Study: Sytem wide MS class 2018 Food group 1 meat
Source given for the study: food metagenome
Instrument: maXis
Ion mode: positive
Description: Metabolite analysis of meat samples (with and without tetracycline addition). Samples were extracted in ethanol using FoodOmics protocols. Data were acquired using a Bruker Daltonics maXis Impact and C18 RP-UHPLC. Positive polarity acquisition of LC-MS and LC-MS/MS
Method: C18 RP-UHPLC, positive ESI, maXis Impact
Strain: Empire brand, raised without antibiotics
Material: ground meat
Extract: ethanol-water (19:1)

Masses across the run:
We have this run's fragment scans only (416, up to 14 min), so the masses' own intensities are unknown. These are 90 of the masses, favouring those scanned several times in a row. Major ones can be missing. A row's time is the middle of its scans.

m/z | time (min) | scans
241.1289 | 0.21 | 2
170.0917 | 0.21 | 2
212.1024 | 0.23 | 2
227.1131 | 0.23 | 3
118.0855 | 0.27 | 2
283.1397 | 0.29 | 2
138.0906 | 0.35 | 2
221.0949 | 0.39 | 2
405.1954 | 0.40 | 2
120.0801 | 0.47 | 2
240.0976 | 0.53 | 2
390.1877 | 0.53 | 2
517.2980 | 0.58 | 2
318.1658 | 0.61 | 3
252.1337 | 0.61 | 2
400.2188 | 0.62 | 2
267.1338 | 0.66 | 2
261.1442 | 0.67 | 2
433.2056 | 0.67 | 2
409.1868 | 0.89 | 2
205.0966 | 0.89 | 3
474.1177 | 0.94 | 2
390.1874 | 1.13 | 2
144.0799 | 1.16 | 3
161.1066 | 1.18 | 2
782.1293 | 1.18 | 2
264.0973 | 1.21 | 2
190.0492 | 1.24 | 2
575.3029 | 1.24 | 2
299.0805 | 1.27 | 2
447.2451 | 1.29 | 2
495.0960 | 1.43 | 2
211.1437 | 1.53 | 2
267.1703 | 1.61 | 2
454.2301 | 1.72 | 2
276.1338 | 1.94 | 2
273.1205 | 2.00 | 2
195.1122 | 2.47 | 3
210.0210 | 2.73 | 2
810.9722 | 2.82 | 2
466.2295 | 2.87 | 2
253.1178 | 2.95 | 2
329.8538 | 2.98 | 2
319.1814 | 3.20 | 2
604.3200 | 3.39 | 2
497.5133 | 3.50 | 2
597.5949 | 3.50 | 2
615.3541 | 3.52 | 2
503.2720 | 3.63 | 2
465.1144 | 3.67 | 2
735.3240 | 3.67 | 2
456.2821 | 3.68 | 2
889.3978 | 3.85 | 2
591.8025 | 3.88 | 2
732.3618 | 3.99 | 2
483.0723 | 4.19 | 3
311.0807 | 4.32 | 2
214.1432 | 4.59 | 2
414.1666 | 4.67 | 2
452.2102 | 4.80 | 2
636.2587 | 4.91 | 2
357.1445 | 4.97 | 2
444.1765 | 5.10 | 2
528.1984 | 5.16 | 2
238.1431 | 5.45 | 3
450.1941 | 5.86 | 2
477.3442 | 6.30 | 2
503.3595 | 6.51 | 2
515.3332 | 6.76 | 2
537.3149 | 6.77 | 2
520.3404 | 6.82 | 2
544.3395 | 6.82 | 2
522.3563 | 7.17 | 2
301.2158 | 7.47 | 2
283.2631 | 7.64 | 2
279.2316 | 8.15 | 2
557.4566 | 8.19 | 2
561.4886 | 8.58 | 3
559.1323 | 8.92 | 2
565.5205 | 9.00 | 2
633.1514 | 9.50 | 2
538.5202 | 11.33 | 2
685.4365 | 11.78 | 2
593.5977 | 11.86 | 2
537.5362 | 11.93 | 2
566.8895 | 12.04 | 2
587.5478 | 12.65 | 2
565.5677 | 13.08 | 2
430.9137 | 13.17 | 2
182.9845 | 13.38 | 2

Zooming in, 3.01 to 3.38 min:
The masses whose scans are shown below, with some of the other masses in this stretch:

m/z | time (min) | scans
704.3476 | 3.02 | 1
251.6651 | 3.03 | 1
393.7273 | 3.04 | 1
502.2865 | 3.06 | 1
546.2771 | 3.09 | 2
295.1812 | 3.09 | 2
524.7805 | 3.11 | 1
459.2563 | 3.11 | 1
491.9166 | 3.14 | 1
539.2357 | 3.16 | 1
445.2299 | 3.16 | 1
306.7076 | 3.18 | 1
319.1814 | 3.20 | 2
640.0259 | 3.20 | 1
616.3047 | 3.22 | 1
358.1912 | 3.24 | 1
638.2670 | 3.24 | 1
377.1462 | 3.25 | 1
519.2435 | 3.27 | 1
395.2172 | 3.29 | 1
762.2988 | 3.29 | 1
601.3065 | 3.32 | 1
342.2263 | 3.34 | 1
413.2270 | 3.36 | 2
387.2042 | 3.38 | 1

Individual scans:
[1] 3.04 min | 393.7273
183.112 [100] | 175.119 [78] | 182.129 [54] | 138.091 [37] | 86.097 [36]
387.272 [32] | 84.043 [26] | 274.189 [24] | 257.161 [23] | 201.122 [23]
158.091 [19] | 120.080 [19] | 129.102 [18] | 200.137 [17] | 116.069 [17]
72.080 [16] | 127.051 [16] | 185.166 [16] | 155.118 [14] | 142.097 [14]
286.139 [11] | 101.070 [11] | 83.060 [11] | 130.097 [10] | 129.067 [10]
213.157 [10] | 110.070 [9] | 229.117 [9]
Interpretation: Small ions: 116.069 C5H10NO2+, 101.070 C4H9N2O+, 86.097 C5H12N+, 72.080 C4H10N+. Possible markers: 86.097 (leucine or isoleucine immonium). Formula: undetermined. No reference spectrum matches.

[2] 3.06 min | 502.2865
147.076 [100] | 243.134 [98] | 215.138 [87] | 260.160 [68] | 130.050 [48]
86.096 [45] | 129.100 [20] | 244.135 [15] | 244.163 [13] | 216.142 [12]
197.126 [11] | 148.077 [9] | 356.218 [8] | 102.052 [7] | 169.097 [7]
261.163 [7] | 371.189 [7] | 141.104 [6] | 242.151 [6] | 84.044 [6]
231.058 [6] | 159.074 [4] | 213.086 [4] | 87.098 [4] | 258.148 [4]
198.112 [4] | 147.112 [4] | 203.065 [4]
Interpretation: Composition C22H40N5O8+; not identified further. Confidence 0.99.
Peaks:
  371.189 = C16H27N4O6+
  356.218 = C17H30N3O5+
  260.160 = C11H22N3O4+
  258.148 = C16H20NO2+
  244.163 = C11H22N3O3+
  243.134 = C11H19N2O4+
  215.138 = C10H19N2O3+
  213.086 = C9H13N2O4+
  198.112 = C10H16NO3+
  169.097 = C8H13N2O2+
  147.112 = C6H15N2O2+
  147.076 = C5H11N2O3+
  130.050 = C5H8NO3+
  86.096 = C5H12N+
  84.044 = C4H6NO+

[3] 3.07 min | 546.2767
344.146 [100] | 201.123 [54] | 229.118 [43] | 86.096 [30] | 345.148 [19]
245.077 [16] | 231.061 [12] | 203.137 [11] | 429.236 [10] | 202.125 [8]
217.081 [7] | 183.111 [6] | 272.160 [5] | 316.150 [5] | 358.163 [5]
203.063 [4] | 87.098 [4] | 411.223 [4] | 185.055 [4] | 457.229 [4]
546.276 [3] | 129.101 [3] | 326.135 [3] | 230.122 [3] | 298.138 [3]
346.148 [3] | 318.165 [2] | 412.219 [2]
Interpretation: Likely formula C23H39N5O10 ([M+H]+, ion C23H40N5O10+). Confidence 0.99. Likely class: Polypeptides.
Peaks:
  546.276 = C23H40N5O10+ (precursor)
  344.146 = C14H22N3O7+
  316.150 = C13H22N3O6+
  245.077 = C9H13N2O6+
  231.061 = C8H11N2O6+
  229.118 = C10H17N2O4+
  217.081 = C8H13N2O5+
  203.137 = C9H19N2O3+
  201.123 = C9H17N2O3+
  183.111 = C9H15N2O2+
  86.096 = C5H12N+

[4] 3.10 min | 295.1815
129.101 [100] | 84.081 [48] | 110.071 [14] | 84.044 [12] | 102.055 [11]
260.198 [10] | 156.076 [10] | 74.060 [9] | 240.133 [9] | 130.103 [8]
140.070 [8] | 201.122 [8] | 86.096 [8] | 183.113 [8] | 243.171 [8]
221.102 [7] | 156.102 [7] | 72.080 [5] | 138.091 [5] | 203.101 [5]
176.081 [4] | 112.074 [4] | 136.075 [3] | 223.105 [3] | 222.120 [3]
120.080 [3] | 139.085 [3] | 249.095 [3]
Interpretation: Small ions: 102.055 C4H8NO2+, 86.096 C5H12N+, 84.081 C5H10N+, 84.044 C4H6NO+, 74.060 C3H8NO+, 72.080 C4H10N+. Possible markers: 84.081 (lysine or pipecolate immonium). Candidate ion formulas, none certain: C19H23N2O+, score 0.42. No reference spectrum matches.

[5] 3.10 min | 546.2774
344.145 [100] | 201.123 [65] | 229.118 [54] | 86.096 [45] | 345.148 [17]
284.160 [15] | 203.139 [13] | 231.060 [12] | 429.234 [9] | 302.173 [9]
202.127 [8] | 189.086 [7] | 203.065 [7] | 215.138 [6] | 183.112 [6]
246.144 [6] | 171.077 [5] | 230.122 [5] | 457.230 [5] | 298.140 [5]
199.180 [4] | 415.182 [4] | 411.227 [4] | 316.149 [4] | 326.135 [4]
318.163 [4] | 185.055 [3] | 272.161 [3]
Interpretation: Likely formula C23H39N5O10 ([M+H]+, ion C23H40N5O10+). Confidence 0.98. Likely class: Polypeptides.
Peaks:
  429.234 = C19H33N4O7+
  344.145 = C14H22N3O7+
  302.173 = C18H24NO3+
  284.160 = C13H22N3O4+
  246.144 = C10H20N3O4+
  231.060 = C8H11N2O6+
  229.118 = C10H17N2O4+
  215.138 = C10H19N2O3+
  203.139 = C9H19N2O3+
  203.065 = C7H11N2O5+
  201.123 = C9H17N2O3+
  199.180 = C11H23N2O+
  189.086 = C7H13N2O4+
  183.112 = C9H15N2O2+
  171.077 = C7H11N2O3+
  86.096 = C5H12N+

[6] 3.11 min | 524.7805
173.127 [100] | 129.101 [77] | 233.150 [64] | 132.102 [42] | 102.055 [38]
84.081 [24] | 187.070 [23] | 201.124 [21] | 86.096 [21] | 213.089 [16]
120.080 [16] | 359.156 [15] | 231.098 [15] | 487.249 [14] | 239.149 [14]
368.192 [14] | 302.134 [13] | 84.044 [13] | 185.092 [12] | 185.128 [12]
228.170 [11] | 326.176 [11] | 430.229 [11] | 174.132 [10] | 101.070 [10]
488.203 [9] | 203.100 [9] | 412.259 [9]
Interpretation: Small ions: 102.055 C4H8NO2+, 101.070 C4H9N2O+, 86.096 C5H12N+, 84.081 C5H10N+. Possible markers: 86.096 (leucine or isoleucine immonium), 84.081 (lysine or pipecolate immonium). Formula: undetermined. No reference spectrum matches.

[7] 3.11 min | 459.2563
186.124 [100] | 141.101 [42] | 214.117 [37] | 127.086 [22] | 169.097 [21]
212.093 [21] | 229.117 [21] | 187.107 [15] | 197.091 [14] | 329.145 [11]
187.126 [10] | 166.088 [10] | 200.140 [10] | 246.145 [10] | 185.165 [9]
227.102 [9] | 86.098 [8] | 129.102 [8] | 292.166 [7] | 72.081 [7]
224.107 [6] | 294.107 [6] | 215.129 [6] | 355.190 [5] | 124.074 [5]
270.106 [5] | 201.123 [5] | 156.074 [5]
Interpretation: Likely formula C19H34N6O7 ([M+H]+, ion C19H35N6O7+). Confidence 0.92. Likely class: Polypeptides.
Candidates for C19H34N6O7 [M+H]+, with the chance of each:
  CC(C)CC(NC(=O)C(CC(N)=O)NC(=O)C(NC(=O)C(N)CC(N)=O)C(C)C)C(=O)O (in silico) (7%)
  CCC(C)C(NC(=O)C(CC(N)=O)NC(=O)C(NC(=O)C(N)CC(N)=O)C(C)C)C(=O)O (in silico) (5%)
  none of these (88%)
Peaks:
  355.190 = C11H27N6O7+
  292.166 = C15H22N3O3+
  246.145 = C10H20N3O4+
  224.107 = C15H14NO+
  214.117 = C9H16N3O3+
  201.123 = C9H17N2O3+
  197.091 = C9H13N2O3+
  187.107 = C8H15N2O3+
  185.165 = C10H21N2O+
  169.097 = C8H13N2O2+
  141.101 = C7H13N2O+
  129.102 = C6H13N2O+
  127.086 = C6H11N2O+
  72.081 = C4H10N+

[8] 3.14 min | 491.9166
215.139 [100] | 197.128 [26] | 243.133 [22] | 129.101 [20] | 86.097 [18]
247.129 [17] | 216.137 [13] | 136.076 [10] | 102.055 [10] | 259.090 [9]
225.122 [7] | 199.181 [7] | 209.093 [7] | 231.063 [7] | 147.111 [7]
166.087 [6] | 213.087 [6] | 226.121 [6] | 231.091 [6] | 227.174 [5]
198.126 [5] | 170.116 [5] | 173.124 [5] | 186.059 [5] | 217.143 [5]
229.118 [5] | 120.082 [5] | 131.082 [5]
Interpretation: Small ions: 147.111 C6H15N2O2+, 102.055 C4H8NO2+, 86.097 C5H12N+. Possible markers: 86.097 (leucine or isoleucine immonium). Formula: undetermined. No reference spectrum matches.

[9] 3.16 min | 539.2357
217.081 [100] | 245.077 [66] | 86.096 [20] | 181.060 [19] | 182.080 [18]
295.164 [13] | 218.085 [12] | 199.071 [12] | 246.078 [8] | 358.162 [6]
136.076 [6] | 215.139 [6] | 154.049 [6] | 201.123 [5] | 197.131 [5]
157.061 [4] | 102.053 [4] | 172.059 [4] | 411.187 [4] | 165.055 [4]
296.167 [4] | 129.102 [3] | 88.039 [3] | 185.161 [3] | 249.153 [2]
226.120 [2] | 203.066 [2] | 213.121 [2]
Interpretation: Likely formula C24H34N4O10 ([M+H]+, ion C24H35N4O10+). Confidence 0.97. Likely class: Polypeptides.
Candidates for C24H34N4O10 [M+H]+, with the chance of each:
  CCC(C)C(NC(=O)C(CCC(=O)O)NC(=O)C(N)CC(=O)O)C(=O)NC(Cc1ccc(O)cc1)C(=O)O (in silico) (8%)
  CC(C)CC(NC(=O)C(CCC(=O)O)NC(=O)C(N)CC(=O)O)C(=O)NC(Cc1ccc(O)cc1)C(=O)O (in silico) (6%)
  none of these (86%)
Peaks:
  295.164 = C15H23N2O4+
  245.077 = C9H13N2O6+
  217.081 = C8H13N2O5+
  215.139 = C10H19N2O3+
  201.123 = C9H17N2O3+
  199.071 = C8H11N2O4+
  197.131 = C15H17+
  182.080 = C9H12NO3+
  181.060 = C8H9N2O3+
  172.059 = C7H10NO4+
  157.061 = C6H9N2O3+
  154.049 = C7H8NO3+
  136.076 = C8H10NO+
  86.096 = C5H12N+

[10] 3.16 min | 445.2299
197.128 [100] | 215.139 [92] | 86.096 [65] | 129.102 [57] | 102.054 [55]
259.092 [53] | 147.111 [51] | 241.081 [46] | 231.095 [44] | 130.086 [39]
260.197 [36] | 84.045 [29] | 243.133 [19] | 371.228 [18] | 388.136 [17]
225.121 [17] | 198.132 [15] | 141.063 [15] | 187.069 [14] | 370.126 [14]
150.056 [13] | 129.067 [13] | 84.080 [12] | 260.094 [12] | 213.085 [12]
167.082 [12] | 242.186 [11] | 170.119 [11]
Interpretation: Losses from the precursor: C2H2O3 to 371.228. Small ions: 102.054 C4H8NO2+, 86.096 C5H12N+, 84.080 C5H10N+, 84.045 C4H6NO+. Possible markers: 86.096 (leucine or isoleucine immonium), 84.045 (glutamate or glutamine fragment). Formula: undetermined. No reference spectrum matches.

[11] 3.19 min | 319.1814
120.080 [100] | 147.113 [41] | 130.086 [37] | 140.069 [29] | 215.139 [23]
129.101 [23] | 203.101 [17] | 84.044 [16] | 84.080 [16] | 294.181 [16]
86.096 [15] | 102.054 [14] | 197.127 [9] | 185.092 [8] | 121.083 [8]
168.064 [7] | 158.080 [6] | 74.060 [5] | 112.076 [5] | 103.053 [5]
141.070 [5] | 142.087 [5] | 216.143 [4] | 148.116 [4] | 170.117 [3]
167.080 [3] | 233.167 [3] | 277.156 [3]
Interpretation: Small ions: 102.054 C4H8NO2+, 86.096 C5H12N+, 84.080 C5H10N+, 74.060 C3H8NO+. Possible markers: 86.096 (leucine or isoleucine immonium), 84.080 (lysine or pipecolate immonium). Formula: undetermined. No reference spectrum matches.

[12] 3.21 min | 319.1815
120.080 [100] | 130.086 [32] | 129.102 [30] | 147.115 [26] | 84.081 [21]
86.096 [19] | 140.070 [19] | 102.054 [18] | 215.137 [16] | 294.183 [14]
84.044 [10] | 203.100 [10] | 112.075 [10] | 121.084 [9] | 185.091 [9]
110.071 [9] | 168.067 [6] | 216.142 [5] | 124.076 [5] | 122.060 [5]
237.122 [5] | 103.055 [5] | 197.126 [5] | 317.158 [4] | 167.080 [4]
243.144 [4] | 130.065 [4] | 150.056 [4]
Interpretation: Small ions: 102.054 C4H8NO2+, 86.096 C5H12N+, 84.081 C5H10N+. Possible markers: 86.096 (leucine or isoleucine immonium), 84.081 (lysine or pipecolate immonium). Formula: undetermined. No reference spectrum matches.

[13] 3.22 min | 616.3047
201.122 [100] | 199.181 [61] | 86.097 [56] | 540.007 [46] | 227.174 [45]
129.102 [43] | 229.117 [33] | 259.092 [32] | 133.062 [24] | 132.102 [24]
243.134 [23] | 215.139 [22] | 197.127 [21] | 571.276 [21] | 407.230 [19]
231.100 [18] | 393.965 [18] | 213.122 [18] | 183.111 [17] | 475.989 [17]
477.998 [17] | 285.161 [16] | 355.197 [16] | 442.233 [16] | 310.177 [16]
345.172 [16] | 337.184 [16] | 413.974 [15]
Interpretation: Small ions: 86.097 C5H12N+. Possible markers: 86.097 (leucine or isoleucine immonium). Formula: undetermined. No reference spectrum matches.

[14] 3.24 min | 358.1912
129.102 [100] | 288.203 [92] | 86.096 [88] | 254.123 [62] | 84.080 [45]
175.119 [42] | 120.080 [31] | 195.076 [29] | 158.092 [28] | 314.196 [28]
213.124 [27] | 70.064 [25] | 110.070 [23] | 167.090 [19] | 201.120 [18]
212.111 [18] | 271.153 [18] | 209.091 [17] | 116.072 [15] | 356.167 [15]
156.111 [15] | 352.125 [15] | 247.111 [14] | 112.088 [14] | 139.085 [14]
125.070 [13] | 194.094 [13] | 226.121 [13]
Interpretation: Small ions: 116.072 C5H10NO2+, 86.096 C5H12N+, 84.080 C5H10N+, 70.064 C4H8N+. Possible markers: 86.096 (leucine or isoleucine immonium), 84.080 (lysine or pipecolate immonium), 70.064 (proline immonium). Formula: undetermined. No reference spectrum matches.

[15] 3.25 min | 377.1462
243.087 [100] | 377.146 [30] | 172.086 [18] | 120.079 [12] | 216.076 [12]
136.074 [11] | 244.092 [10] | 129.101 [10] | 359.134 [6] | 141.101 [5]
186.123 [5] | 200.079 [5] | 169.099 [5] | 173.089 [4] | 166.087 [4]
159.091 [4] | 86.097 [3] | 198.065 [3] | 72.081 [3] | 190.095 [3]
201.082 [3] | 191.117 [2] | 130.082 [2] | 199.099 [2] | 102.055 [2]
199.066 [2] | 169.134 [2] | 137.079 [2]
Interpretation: Tentative: Riboflavin (C17H20N4O6, [M+H]+), c1(C)cc2nc3c(=O)[nH]c(=O)nc-3n(CC(O)C(O)C(O)CO)c2cc1C, or a close isomer.
Peaks:
  377.146 = C17H21N4O6+ (precursor)
  359.134 = C17H19N4O5+ loss of H2O
  198.065 = C11H8N3O+
  172.086 = C10H10N3+

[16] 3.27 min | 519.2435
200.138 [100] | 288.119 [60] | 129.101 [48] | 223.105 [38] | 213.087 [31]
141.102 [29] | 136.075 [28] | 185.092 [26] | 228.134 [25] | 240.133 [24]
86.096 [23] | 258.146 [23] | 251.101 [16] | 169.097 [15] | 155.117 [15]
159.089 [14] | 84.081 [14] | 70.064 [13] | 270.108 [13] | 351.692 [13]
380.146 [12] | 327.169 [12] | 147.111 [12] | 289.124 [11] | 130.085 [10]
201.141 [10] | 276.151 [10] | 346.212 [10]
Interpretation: Small ions: 86.096 C5H12N+, 84.081 C5H10N+, 70.064 C4H8N+. Possible markers: 86.096 (leucine or isoleucine immonium). Formula: undetermined. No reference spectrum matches.

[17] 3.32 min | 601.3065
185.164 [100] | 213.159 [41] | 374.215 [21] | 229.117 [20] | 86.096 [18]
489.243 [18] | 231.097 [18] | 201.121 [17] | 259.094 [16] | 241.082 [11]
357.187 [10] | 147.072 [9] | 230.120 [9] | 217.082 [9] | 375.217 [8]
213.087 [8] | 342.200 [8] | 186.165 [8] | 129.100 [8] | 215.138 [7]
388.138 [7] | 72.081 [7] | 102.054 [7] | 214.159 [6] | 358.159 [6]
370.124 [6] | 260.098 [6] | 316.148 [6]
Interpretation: Small ions: 102.054 C4H8NO2+, 86.096 C5H12N+, 72.081 C4H10N+. Possible markers: 86.096 (leucine or isoleucine immonium). Formula: undetermined. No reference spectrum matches.

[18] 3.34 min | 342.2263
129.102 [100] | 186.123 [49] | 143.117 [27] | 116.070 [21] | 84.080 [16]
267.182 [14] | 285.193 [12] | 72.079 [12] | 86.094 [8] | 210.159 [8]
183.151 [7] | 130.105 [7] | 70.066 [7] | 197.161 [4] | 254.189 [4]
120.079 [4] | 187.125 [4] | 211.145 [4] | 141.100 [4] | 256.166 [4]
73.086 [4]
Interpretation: Tentative composition C18H32NO5+. This spectrum alone may not be enough to confirm it. Some main peaks are unassigned, so the spectrum may be mixed.

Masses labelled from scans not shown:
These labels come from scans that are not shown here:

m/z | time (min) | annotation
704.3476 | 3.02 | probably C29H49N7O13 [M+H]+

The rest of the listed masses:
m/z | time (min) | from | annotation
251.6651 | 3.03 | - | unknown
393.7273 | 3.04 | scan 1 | unknown
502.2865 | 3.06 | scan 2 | C22H40N5O8+
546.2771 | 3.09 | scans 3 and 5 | probably C23H39N5O10 [M+H]+
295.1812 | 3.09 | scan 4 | unknown
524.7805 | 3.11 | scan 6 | unknown
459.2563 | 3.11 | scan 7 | probably C19H34N6O7 [M+H]+
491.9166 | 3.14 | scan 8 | unknown
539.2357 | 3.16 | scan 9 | probably C24H34N4O10 [M+H]+
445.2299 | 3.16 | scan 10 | unknown
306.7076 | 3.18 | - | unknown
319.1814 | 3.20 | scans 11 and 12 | unknown
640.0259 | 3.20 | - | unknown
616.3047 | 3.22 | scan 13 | unknown
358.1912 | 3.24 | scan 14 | unknown
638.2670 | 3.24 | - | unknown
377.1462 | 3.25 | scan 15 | tentatively Riboflavin or an isomer, C17H20N4O6 [M+H]+
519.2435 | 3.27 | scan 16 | unknown
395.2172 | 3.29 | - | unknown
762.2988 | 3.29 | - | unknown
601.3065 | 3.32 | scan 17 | unknown
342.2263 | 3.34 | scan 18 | tentatively C18H32NO5+ (the spectrum may be mixed)
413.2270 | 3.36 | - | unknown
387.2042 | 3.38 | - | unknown